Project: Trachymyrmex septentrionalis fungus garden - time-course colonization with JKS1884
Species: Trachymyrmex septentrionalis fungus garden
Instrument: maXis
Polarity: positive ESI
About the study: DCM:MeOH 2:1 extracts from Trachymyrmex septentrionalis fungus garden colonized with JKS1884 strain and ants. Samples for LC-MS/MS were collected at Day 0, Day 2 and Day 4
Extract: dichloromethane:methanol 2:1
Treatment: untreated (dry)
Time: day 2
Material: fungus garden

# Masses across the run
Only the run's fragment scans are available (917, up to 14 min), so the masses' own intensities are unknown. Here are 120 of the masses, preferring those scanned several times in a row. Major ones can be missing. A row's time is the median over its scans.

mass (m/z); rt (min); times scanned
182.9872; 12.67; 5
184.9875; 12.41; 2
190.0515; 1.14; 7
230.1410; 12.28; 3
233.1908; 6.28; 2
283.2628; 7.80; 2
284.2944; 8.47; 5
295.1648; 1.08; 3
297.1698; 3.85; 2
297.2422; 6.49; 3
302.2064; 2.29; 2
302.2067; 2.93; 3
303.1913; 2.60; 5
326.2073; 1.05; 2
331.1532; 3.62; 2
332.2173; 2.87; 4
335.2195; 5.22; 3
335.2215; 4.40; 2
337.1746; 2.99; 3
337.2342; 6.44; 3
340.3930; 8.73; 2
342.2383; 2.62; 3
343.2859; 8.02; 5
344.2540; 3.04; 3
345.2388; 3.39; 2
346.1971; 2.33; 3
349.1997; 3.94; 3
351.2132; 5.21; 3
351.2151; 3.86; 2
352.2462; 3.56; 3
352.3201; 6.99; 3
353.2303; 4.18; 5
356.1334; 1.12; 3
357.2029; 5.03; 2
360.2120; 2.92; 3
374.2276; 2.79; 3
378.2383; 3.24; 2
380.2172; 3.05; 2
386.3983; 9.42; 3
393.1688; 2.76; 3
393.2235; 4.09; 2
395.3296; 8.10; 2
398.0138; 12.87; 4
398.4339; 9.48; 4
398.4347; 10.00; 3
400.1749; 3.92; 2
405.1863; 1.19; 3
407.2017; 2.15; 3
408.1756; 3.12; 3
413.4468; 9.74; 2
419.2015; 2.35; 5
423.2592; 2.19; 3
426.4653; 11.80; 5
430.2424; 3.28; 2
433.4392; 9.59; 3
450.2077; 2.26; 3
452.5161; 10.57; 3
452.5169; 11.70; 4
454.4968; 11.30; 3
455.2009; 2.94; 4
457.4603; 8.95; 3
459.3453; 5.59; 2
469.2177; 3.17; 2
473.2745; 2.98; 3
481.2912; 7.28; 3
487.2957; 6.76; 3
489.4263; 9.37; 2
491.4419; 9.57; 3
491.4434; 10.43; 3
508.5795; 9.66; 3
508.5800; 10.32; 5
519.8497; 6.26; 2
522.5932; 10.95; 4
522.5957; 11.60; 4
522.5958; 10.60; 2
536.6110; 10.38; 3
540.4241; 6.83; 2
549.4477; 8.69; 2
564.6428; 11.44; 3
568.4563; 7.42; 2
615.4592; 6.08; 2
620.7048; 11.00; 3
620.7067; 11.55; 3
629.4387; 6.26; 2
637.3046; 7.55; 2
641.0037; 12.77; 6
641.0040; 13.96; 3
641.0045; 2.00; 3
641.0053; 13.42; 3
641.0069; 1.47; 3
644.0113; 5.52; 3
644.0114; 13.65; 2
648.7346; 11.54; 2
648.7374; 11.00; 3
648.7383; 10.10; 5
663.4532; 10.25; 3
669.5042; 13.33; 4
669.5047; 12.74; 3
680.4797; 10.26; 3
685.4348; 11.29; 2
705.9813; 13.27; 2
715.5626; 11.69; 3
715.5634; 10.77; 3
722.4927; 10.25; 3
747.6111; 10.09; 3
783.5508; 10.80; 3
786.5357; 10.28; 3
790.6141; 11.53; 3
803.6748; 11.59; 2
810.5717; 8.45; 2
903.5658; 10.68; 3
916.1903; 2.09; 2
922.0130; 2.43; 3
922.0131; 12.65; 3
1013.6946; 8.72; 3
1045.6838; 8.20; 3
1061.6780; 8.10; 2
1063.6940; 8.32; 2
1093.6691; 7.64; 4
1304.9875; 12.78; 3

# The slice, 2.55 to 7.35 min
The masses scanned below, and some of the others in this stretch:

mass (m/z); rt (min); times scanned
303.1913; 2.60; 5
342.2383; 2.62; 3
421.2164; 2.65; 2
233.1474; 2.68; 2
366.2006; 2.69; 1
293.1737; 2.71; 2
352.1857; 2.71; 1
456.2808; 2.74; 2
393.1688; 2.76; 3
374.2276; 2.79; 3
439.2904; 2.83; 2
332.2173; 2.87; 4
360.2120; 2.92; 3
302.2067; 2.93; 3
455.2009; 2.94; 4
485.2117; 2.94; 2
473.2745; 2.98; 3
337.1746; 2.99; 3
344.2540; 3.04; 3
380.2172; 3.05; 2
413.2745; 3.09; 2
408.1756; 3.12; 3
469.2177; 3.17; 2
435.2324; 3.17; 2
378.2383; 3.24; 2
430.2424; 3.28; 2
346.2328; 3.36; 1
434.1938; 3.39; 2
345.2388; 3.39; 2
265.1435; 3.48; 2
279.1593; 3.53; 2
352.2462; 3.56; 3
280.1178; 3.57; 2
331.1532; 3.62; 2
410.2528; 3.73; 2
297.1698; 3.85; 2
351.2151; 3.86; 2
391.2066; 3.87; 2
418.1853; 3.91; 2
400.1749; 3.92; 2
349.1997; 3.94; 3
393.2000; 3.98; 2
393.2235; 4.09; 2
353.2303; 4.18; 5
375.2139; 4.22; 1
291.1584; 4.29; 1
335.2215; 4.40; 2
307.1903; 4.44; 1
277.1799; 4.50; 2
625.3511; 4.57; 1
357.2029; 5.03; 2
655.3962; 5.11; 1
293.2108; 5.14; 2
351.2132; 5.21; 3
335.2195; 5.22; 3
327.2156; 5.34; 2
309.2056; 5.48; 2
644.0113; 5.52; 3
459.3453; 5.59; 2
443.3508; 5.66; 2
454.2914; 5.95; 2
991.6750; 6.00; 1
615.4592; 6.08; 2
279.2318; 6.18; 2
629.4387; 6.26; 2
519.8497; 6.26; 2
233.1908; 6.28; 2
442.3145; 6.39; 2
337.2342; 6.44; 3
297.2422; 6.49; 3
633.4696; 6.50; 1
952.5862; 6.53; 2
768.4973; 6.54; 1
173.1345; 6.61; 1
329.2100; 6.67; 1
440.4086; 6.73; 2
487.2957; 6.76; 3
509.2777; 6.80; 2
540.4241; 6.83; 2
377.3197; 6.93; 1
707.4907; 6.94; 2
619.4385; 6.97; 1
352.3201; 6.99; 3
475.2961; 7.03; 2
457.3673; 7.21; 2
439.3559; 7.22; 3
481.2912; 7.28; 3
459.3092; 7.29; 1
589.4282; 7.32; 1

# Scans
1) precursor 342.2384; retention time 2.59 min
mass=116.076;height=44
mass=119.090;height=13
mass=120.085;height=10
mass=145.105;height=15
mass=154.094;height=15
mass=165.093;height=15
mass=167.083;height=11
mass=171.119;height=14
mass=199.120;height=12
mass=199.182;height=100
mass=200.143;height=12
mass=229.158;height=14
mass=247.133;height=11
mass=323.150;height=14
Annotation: Best ion formula, uncertain: C17H32N3O4+.

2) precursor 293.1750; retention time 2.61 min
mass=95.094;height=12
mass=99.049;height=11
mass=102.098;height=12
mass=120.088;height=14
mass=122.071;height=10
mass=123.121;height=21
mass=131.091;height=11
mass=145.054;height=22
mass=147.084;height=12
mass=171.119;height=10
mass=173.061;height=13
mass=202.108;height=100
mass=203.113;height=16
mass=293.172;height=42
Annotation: Best ion formula, uncertain: C17H25O4+. This scan alone may not settle the call. Much of the strong signal is not assigned to this ion.

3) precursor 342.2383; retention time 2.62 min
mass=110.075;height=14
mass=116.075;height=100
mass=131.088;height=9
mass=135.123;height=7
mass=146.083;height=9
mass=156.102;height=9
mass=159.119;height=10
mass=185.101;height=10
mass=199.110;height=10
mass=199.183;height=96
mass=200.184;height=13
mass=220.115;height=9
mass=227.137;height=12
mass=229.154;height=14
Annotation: Composition C17H32N3O4+; not identified further. This scan alone may not settle the call. Much of the strong signal is not assigned to this ion.

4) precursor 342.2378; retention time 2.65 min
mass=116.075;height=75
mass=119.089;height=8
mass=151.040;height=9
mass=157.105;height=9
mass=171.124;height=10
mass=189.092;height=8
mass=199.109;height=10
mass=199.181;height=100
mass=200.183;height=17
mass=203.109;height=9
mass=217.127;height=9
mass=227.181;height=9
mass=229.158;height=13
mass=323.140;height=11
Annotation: Ion C17H32N3O4+, likely [M+H]+ of C17H31N3O4; structure open. Estimated probability 0.87. Likely class: Carboxylic acids and derivatives.
Fragment ions: 151.040 C8H7O3+; 199.109 C9H15N2O3+; 199.181 C11H23N2O+; 229.158 C14H19N3+•
Chance of each structure for C17H31N3O4 [M+H]+: Ile-Ile-Pro, CCC(C)C(N)C(=O)NC(C(=O)N1CCCC1C(=O)O)C(C)CC (0.20); Ile-Leu-Pro, CCC(C)C(N)C(=O)NC(CC(C)C)C(=O)N1CCCC1C(=O)O (0.20); Leu-Leu-Pro, CC(C)CC(N)C(=O)NC(CC(C)C)C(=O)N1CCCC1C(=O)O (0.10); Leu-Ile-Pro, CCC(C)C(NC(=O)C(N)CC(C)C)C(=O)N1CCCC1C(=O)O (0.09); not listed (0.41)

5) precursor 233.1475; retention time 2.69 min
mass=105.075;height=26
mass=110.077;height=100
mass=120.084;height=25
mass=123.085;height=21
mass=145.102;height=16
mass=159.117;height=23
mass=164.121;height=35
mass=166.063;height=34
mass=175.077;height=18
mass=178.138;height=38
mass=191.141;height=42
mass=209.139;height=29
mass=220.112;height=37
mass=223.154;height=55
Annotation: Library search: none. No confident formula.

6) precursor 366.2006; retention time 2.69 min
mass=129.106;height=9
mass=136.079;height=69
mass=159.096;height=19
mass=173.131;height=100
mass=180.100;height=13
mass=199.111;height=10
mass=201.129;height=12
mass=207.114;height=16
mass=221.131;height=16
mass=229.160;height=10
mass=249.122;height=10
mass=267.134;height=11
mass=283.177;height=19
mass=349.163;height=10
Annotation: Best ion formula, uncertain: C18H28N3O5+. This scan alone may not settle the call. Estimated probability 0.82.
Fragment ions: 173.131 C8H17N2O2+; 199.111 C12H13N3+•; 201.129 C14H17O+; 207.114 C11H15N2O2+; 221.131 C12H17N2O2+; 229.160 C16H21O+; 267.134 C13H19N2O4+ loss of C5H9NO

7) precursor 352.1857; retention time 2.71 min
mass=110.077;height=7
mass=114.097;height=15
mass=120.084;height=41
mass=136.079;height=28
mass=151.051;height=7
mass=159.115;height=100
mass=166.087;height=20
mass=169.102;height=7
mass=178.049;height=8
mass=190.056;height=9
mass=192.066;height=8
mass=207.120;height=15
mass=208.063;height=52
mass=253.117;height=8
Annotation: Best ion formula, uncertain: C17H26N3O5+. This scan alone may not settle the call. Much of the strong signal is not assigned to this ion.

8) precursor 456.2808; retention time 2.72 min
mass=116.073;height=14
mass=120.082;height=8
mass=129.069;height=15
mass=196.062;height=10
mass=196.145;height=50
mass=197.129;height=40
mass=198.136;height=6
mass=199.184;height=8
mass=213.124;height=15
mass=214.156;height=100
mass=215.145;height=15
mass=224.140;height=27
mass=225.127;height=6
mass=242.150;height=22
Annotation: Tentatively Gln-Leu-Val-Pro, CC(C)CC(NC(=O)C(N)CCC(N)=O)C(=O)NC(C(=O)N1CCCC1C(=O)O)C(C)C or a related isomer (C21H37N5O6, [M+H]+). Estimated probability 0.50. Likely class: Carboxylic acids and derivatives.
Fragment ions: 120.082 C8H10N+; 196.145 C10H18N3O+; 197.129 C10H17N2O2+; 198.136 C8H16N5O+; 213.124 C10H17N2O3+; 214.156 C10H20N3O2+; 215.145 C15H19O+; 224.140 C11H18N3O2+; 242.150 C11H20N3O3+
Chance of each structure for C21H37N5O6 [M+H]+: Gln-Leu-Val-Pro, CC(C)CC(NC(=O)C(N)CCC(N)=O)C(=O)NC(C(=O)N1CCCC1C(=O)O)C(C)C (0.23); CCC(C)C(NC(=O)C(N)CCC(N)=O)C(=O)NC(C(=O)N1CCCC1C(=O)O)C(C)C (in silico) (0.06); not listed (0.71)

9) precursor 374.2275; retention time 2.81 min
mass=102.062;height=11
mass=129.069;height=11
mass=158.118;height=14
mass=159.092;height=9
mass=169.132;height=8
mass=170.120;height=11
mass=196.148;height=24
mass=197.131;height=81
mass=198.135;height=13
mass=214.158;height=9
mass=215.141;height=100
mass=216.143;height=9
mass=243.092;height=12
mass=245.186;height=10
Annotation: Ion C17H32N3O6+, likely [M+H]+ of C17H31N3O6; structure open. Estimated probability 0.90.
Fragment ions: 158.118 C8H16NO2+; 159.092 C10H11N2+; 197.131 C10H17N2O2+; 215.141 C10H19N2O3+; 245.186 C12H25N2O3+

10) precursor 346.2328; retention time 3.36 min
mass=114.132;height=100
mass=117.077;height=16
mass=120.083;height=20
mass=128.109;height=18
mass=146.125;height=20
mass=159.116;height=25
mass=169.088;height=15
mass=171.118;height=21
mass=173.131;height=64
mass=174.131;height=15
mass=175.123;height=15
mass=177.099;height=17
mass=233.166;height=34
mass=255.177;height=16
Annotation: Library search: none. No confident formula. Small ions: 171.118 C13H15+, 128.109 C7H14NO+.

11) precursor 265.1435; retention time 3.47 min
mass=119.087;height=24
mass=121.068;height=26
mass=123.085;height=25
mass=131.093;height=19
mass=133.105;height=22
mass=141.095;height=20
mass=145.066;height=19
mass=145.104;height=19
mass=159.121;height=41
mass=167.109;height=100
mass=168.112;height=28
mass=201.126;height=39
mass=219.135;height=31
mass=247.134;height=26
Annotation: Composition C15H21O4+; not identified further. This scan alone may not settle the call. Much of the strong signal is not assigned to this ion.

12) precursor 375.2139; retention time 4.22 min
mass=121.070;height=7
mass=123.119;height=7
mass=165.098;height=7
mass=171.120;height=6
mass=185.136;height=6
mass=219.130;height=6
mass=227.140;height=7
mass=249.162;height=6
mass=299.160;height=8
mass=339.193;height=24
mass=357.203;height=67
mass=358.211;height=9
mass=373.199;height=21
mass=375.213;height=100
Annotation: Composition C20H32NaO5+; not identified further. Estimated probability 0.97.
Fragment ions: 357.203 C20H30NaO4+ loss of H2O; 358.211 C20H31NaO4+•; 375.213 precursor

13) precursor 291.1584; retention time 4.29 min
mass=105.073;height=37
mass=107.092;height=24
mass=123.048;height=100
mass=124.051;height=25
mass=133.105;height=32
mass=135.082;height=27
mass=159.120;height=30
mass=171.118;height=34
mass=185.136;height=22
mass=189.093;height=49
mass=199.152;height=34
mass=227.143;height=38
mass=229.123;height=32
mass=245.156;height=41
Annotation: Composition C17H23O4+; not identified further. Much of the strong signal is not assigned to this ion.

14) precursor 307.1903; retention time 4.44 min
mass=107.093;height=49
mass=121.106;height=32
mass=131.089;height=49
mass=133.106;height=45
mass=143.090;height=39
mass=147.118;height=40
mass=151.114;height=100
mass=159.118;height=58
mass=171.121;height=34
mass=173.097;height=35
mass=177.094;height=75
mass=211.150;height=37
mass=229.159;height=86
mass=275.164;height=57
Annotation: Best ion formula, uncertain: C18H27O4+. Much of the strong signal is not assigned to this ion.

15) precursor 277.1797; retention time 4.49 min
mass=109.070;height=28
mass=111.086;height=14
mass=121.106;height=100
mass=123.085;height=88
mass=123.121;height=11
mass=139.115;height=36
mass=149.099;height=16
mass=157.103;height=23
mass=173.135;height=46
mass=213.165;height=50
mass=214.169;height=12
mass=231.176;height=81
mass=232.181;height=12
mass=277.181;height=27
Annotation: Composition C17H25O3+; not identified further. This scan alone may not settle the call. Much of the strong signal is not assigned to this ion.

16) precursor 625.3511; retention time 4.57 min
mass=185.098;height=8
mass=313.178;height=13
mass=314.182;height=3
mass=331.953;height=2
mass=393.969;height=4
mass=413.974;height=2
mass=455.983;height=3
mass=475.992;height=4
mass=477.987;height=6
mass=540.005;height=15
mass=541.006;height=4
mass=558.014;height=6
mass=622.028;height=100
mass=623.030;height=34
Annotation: Best ion formula, uncertain: C40H49O6+. This ion alone may not settle the call. Much of the strong signal is not assigned to this ion.

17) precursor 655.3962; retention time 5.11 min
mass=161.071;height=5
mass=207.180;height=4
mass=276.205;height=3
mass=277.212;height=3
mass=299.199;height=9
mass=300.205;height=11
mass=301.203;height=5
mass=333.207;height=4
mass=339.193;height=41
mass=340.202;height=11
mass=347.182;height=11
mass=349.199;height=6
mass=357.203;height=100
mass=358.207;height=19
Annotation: Best ion formula, uncertain: C35H52FN6O5+. Estimated probability 0.58.
Fragment ions: 161.071 C9H9N2O+
Chance of each structure for C35H51FN6O5 [M+H]+: CC(C(=O)NC(C(=O)N1CCCC1CN(CCc1ccc(F)cc1)C(=O)c1cn2c(n1)CCC2)C(C)(C)C)N(C)C(=O)OC(C)(C)C (0.21); not listed (0.79)

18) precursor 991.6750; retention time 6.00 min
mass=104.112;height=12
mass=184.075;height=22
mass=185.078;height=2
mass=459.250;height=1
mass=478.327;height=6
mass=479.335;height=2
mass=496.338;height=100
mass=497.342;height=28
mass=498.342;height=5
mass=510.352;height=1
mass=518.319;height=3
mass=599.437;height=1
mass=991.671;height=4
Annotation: Composition C48H101N2O14P2+; not identified further. Estimated probability 0.98. Likely class: Glycerophospholipids.
Fragment ions: 184.075 C5H15NO4P+; 991.671 precursor

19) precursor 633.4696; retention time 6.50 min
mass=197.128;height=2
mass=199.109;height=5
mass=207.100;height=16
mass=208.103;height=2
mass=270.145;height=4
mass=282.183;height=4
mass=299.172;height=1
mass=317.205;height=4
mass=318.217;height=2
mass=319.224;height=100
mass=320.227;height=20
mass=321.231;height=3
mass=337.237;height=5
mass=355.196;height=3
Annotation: Best ion formula, uncertain: C36H66NaO7+. This ion alone may not settle the call.

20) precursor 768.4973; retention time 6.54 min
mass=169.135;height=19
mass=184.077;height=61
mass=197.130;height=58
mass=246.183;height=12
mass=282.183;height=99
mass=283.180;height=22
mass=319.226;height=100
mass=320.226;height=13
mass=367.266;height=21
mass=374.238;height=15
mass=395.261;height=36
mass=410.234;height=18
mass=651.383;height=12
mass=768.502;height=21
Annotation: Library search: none. No confident formula. Small ions: 169.135 C9H17N2O+.

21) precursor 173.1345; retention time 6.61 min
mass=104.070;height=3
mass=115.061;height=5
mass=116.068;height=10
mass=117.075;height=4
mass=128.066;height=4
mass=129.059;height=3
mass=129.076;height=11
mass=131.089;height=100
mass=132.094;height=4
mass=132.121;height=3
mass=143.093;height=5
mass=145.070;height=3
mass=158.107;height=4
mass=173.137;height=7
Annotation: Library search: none. Ranked ion formulas (unconfirmed): C10H21S+, score 0.08. Precursor loses C3H6 to 131.089.

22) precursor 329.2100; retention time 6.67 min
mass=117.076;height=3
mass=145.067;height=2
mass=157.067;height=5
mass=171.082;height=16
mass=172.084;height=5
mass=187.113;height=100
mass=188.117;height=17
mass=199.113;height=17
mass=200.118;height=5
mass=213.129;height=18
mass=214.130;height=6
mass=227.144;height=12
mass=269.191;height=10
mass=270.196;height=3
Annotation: [M+H]+ of C21H28O3; best candidate, uncertain: methyl 7-oxodehydroabietate, COC(=O)C1(C)CCCC2(C)c3ccc(C(C)C)cc3C(=O)CC12. Estimated probability 0.53. Likely class: Prenol lipids.
Fragment ions: 171.082 C12H11O+; 187.113 C13H15O+; 199.113 C14H15O+; 213.129 C15H17O+; 227.144 C16H19O+; 269.191 C19H25O+ loss of C2H4O2
Chance of each structure for C21H28O3 [M+H]+: methyl 7-oxodehydroabietate, COC(=O)C1(C)CCCC2(C)c3ccc(C(C)C)cc3C(=O)CC12 (0.53); Cc1c(C(C)C)ccc2c1C(=O)CC1C(C)(C(=O)O)CCCC21C (0.04); not listed (0.43)

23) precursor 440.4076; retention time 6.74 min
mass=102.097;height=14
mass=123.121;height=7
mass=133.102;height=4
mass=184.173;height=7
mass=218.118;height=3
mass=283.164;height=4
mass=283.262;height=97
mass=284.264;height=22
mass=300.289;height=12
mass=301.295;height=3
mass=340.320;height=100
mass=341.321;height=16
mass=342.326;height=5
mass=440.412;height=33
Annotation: Composition C27H54NO3+; not identified further. This scan alone may not settle the call.

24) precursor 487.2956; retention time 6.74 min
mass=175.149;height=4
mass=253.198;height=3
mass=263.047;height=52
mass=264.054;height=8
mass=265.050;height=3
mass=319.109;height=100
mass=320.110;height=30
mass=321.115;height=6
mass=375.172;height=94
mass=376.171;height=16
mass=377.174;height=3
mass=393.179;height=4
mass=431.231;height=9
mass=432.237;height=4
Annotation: [M+H]+ of C29H43O4P; best candidate, uncertain: CC(C)(C)c1cc2c(c(C(C)(C)C)c1)OP(=O)(O)Oc1c(cc(C(C)(C)C)cc1C(C)(C)C)C2. Estimated probability 0.56.
Fragment ions: 263.047 C13H12O4P+; 319.109 C17H20O4P+; 375.172 C21H28O4P+
Chance of each structure for C29H43O4P [M+H]+: CC(C)(C)c1cc2c(c(C(C)(C)C)c1)OP(=O)(O)Oc1c(cc(C(C)(C)C)cc1C(C)(C)C)C2 (0.56); not listed (0.44)

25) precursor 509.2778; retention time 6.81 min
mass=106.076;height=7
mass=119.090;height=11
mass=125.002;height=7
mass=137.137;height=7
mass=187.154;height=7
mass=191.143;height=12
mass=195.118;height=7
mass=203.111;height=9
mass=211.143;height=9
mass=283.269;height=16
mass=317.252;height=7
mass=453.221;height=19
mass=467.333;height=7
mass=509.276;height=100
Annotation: Appears at about the same time as scan 24, and together they fit one molecule, C29H43O4P, as [M+H]+ there and [M+Na]+ here. From this scan alone: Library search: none. No confident formula. Precursor loses C4H8 to 453.221.

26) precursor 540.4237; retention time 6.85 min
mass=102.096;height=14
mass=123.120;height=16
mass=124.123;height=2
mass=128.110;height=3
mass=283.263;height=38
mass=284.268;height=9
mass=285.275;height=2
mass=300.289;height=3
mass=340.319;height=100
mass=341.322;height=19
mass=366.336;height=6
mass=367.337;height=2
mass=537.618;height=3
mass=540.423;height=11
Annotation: Best ion formula, uncertain: C31H58NO6+. This scan alone may not settle the call.

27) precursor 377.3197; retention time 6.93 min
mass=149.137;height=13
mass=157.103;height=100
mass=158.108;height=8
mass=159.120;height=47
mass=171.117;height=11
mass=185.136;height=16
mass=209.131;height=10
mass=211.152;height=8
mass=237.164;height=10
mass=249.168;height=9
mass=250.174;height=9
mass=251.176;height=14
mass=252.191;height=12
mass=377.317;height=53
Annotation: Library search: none. No confident formula. Small ions: 171.117 C13H15+.

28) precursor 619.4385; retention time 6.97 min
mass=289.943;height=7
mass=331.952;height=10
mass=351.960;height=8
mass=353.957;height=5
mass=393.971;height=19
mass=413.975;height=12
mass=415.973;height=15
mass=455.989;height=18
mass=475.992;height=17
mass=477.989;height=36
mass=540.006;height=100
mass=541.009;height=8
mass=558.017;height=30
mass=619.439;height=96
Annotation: Best ion formula, uncertain: C31H64NaO10+. This ion alone may not settle the call. Much of the strong signal is not assigned to this ion.

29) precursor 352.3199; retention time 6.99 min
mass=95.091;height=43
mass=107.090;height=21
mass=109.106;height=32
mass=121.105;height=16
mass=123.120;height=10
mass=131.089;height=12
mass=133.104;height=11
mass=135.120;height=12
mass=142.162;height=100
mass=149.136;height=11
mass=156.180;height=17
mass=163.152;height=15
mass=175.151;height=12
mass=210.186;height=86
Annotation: Composition C22H42NO2+; not identified further. This scan alone may not settle the call. Much of the strong signal is not assigned to this ion.

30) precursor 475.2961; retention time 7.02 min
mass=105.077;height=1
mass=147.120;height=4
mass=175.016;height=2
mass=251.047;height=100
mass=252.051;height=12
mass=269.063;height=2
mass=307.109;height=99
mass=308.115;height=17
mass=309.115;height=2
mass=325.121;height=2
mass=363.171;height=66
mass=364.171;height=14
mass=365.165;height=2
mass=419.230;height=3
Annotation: [M+H]+ of C28H43O4P; best candidate, uncertain: bis(2,4-ditert-butylphenyl) hydrogen phosphate, CC(C)(C)c1ccc(OP(=O)(O)Oc2ccc(C(C)(C)C)cc2C(C)(C)C)c(C(C)(C)C)c1. Estimated probability 0.65. Likely class: Organic phosphoric acids and derivatives. This scan alone may not settle the call.
Fragment ions: 251.047 C12H12O4P+; 307.109 C16H20O4P+
Chance of each structure for C28H43O4P [M+H]+: bis(2,4-ditert-butylphenyl) hydrogen phosphate, CC(C)(C)c1ccc(OP(=O)(O)Oc2ccc(C(C)(C)C)cc2C(C)(C)C)c(C(C)(C)C)c1 (0.65); not listed (0.35)

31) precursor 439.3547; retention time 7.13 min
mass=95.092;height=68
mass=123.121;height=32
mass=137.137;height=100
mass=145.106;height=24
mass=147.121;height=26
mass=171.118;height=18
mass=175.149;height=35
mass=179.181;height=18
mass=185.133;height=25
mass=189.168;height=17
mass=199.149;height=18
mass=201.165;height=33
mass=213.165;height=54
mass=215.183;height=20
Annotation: Composition C30H47O2+; not identified further. This scan alone may not settle the call. Much of the strong signal is not assigned to this ion.

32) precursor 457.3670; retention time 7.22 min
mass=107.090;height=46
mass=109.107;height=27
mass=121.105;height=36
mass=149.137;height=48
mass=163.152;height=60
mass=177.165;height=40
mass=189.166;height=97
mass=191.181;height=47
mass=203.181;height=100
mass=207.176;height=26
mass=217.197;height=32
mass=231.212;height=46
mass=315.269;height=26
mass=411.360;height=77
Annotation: Composition C30H49O3+; not identified further. This scan alone may not settle the call. Much of the strong signal is not assigned to this ion.

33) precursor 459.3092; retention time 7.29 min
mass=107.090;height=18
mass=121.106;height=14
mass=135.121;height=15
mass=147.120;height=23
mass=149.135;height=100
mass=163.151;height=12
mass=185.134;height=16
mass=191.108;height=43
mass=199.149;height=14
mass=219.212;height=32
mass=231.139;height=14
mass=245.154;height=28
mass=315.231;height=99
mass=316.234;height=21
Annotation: Ion C28H43O5+, likely [M+H]+ of C28H42O5; structure open. Estimated probability 0.86. Likely class: Prenol lipids. This scan alone may not settle the call.
Fragment ions: 185.134 C14H17+; 191.108 C12H15O2+; 199.149 C15H19+; 219.212 C16H27+; 231.139 C15H19O2+; 245.154 C16H21O2+; 315.231 C21H31O2+
Chance of each structure for C28H42O5 [M+H]+: Chaxine B, CC(C)C(C)C=CC(C)C1CCC2C(=CC(=O)OC3(C)CCC(O)CC3=O)C(=O)CCC21C (0.34); CC(C)C(C)C=CC(C)C1CCC2C(=CC(=O)OC3CCC(C)(O)C(=O)C3)C(=O)CCC21C (0.17); not listed (0.49)

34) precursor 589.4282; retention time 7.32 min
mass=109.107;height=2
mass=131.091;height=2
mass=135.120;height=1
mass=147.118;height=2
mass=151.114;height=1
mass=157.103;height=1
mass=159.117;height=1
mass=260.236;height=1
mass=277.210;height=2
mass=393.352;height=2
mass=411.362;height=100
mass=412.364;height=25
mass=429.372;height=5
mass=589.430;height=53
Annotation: Best ion formula, uncertain: C30H62NaO9+. This ion alone may not settle the call. Estimated probability 0.66.

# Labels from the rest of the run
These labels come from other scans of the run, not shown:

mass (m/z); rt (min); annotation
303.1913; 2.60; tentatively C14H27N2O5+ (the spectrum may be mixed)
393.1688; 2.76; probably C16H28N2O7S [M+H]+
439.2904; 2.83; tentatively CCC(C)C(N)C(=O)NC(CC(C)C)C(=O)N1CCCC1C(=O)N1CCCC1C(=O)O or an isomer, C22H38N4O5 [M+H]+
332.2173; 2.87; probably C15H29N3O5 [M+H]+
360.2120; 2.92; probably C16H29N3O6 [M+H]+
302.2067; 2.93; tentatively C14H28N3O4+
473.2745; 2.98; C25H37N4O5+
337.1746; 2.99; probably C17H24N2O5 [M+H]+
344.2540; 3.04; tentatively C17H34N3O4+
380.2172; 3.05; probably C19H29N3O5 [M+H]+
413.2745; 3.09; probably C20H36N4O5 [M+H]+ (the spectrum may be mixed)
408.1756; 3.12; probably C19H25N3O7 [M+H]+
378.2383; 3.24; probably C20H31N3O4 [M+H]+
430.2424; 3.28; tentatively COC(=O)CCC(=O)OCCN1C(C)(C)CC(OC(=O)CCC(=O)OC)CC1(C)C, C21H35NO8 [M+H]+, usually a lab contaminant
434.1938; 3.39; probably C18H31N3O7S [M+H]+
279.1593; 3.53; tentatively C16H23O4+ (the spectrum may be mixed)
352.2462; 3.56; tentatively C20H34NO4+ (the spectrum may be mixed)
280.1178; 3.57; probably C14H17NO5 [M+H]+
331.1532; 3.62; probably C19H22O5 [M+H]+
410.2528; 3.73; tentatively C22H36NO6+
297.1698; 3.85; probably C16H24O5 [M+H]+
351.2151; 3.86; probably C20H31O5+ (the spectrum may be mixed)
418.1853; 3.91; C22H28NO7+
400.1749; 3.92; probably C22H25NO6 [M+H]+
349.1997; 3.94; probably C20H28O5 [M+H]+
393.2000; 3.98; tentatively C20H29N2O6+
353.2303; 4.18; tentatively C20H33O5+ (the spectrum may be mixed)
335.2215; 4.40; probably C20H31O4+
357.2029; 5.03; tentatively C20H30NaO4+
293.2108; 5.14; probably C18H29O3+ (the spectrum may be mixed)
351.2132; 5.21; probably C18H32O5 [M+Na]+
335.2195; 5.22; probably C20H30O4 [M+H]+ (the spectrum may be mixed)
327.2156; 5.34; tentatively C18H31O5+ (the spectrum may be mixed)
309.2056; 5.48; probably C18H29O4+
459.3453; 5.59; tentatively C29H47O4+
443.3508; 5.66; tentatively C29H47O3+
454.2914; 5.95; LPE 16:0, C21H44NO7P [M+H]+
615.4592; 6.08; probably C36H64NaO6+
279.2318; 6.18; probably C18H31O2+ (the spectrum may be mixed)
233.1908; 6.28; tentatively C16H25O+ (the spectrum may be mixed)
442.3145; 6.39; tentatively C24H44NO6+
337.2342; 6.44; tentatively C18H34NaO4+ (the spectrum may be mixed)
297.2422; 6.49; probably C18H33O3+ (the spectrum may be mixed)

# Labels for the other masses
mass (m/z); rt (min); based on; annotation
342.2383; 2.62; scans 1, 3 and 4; probably C17H31N3O4 [M+H]+
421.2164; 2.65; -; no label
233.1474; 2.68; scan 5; no label
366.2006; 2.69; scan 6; tentatively C18H28N3O5+
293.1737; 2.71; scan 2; tentatively C17H25O4+ (the spectrum may be mixed)
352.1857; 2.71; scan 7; tentatively C17H26N3O5+ (the spectrum may be mixed)
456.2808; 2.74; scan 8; tentatively Gln-Leu-Val-Pro or an isomer, C21H37N5O6 [M+H]+
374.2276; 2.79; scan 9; probably C17H31N3O6 [M+H]+
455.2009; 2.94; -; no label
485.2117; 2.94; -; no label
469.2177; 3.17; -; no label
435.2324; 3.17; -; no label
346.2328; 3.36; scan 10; no label
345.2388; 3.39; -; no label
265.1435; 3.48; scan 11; probably C15H21O4+ (the spectrum may be mixed)
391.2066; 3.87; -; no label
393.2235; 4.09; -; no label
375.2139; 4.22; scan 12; C20H32NaO5+
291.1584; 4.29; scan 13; probably C17H23O4+ (the spectrum may be mixed)
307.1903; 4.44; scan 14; tentatively C18H27O4+ (the spectrum may be mixed)
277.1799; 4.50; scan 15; probably C17H25O3+ (the spectrum may be mixed)
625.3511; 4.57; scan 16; tentatively C40H49O6+ (the spectrum may be mixed)
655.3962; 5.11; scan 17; tentatively C35H52FN6O5+
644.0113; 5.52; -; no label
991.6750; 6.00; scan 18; C48H101N2O14P2+
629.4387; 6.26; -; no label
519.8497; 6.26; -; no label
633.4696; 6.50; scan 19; tentatively C36H66NaO7+
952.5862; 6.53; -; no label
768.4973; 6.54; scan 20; no label
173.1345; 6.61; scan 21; no label
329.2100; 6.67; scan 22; tentatively methyl 7-oxodehydroabietate, C21H28O3 [M+H]+
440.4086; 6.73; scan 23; probably C27H54NO3+
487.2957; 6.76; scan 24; tentatively CC(C)(C)c1cc2c(c(C(C)(C)C)c1)OP(=O)(O)Oc1c(cc(C(C)(C)C)cc1C(C)(C)C)C2, C29H43O4P [M+H]+, usually a lab contaminant
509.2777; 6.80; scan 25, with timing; probably [M+Na]+ of the molecule that gives 487.2957 (C29H43O4P), usually a lab contaminant
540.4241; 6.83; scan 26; tentatively C31H58NO6+
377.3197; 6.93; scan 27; no label
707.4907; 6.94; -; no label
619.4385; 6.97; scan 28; tentatively C31H64NaO10+ (the spectrum may be mixed)
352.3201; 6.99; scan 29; probably C22H42NO2+ (the spectrum may be mixed)
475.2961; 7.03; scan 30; tentatively bis(2,4-ditert-butylphenyl) hydrogen phosphate, C28H43O4P [M+H]+, usually a lab contaminant
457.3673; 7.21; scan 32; probably C30H49O3+ (the spectrum may be mixed)
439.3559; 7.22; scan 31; probably C30H47O2+ (the spectrum may be mixed)
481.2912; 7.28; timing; probably [M+Na]+ of the molecule that gives 459.3092 (C28H42O5)
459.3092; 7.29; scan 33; probably C28H42O5 [M+H]+
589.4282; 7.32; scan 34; tentatively C30H62NaO9+

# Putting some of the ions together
- At 6.76 min, 2 masses probably come from one molecule, tentatively CC(C)(C)c1cc2c(c(C(C)(C)C)c1)OP(=O)(O)Oc1c(cc(C(C)(C)C)cc1C(C)(C)C)C2 (C29H43O4P), usually a lab contaminant: 487.2957 [M+H]+ and 509.2777 [M+Na]+.
- At 7.29 min, 2 masses probably come from one molecule, C28H42O5: 459.3092 [M+H]+ and 481.2912 [M+Na]+.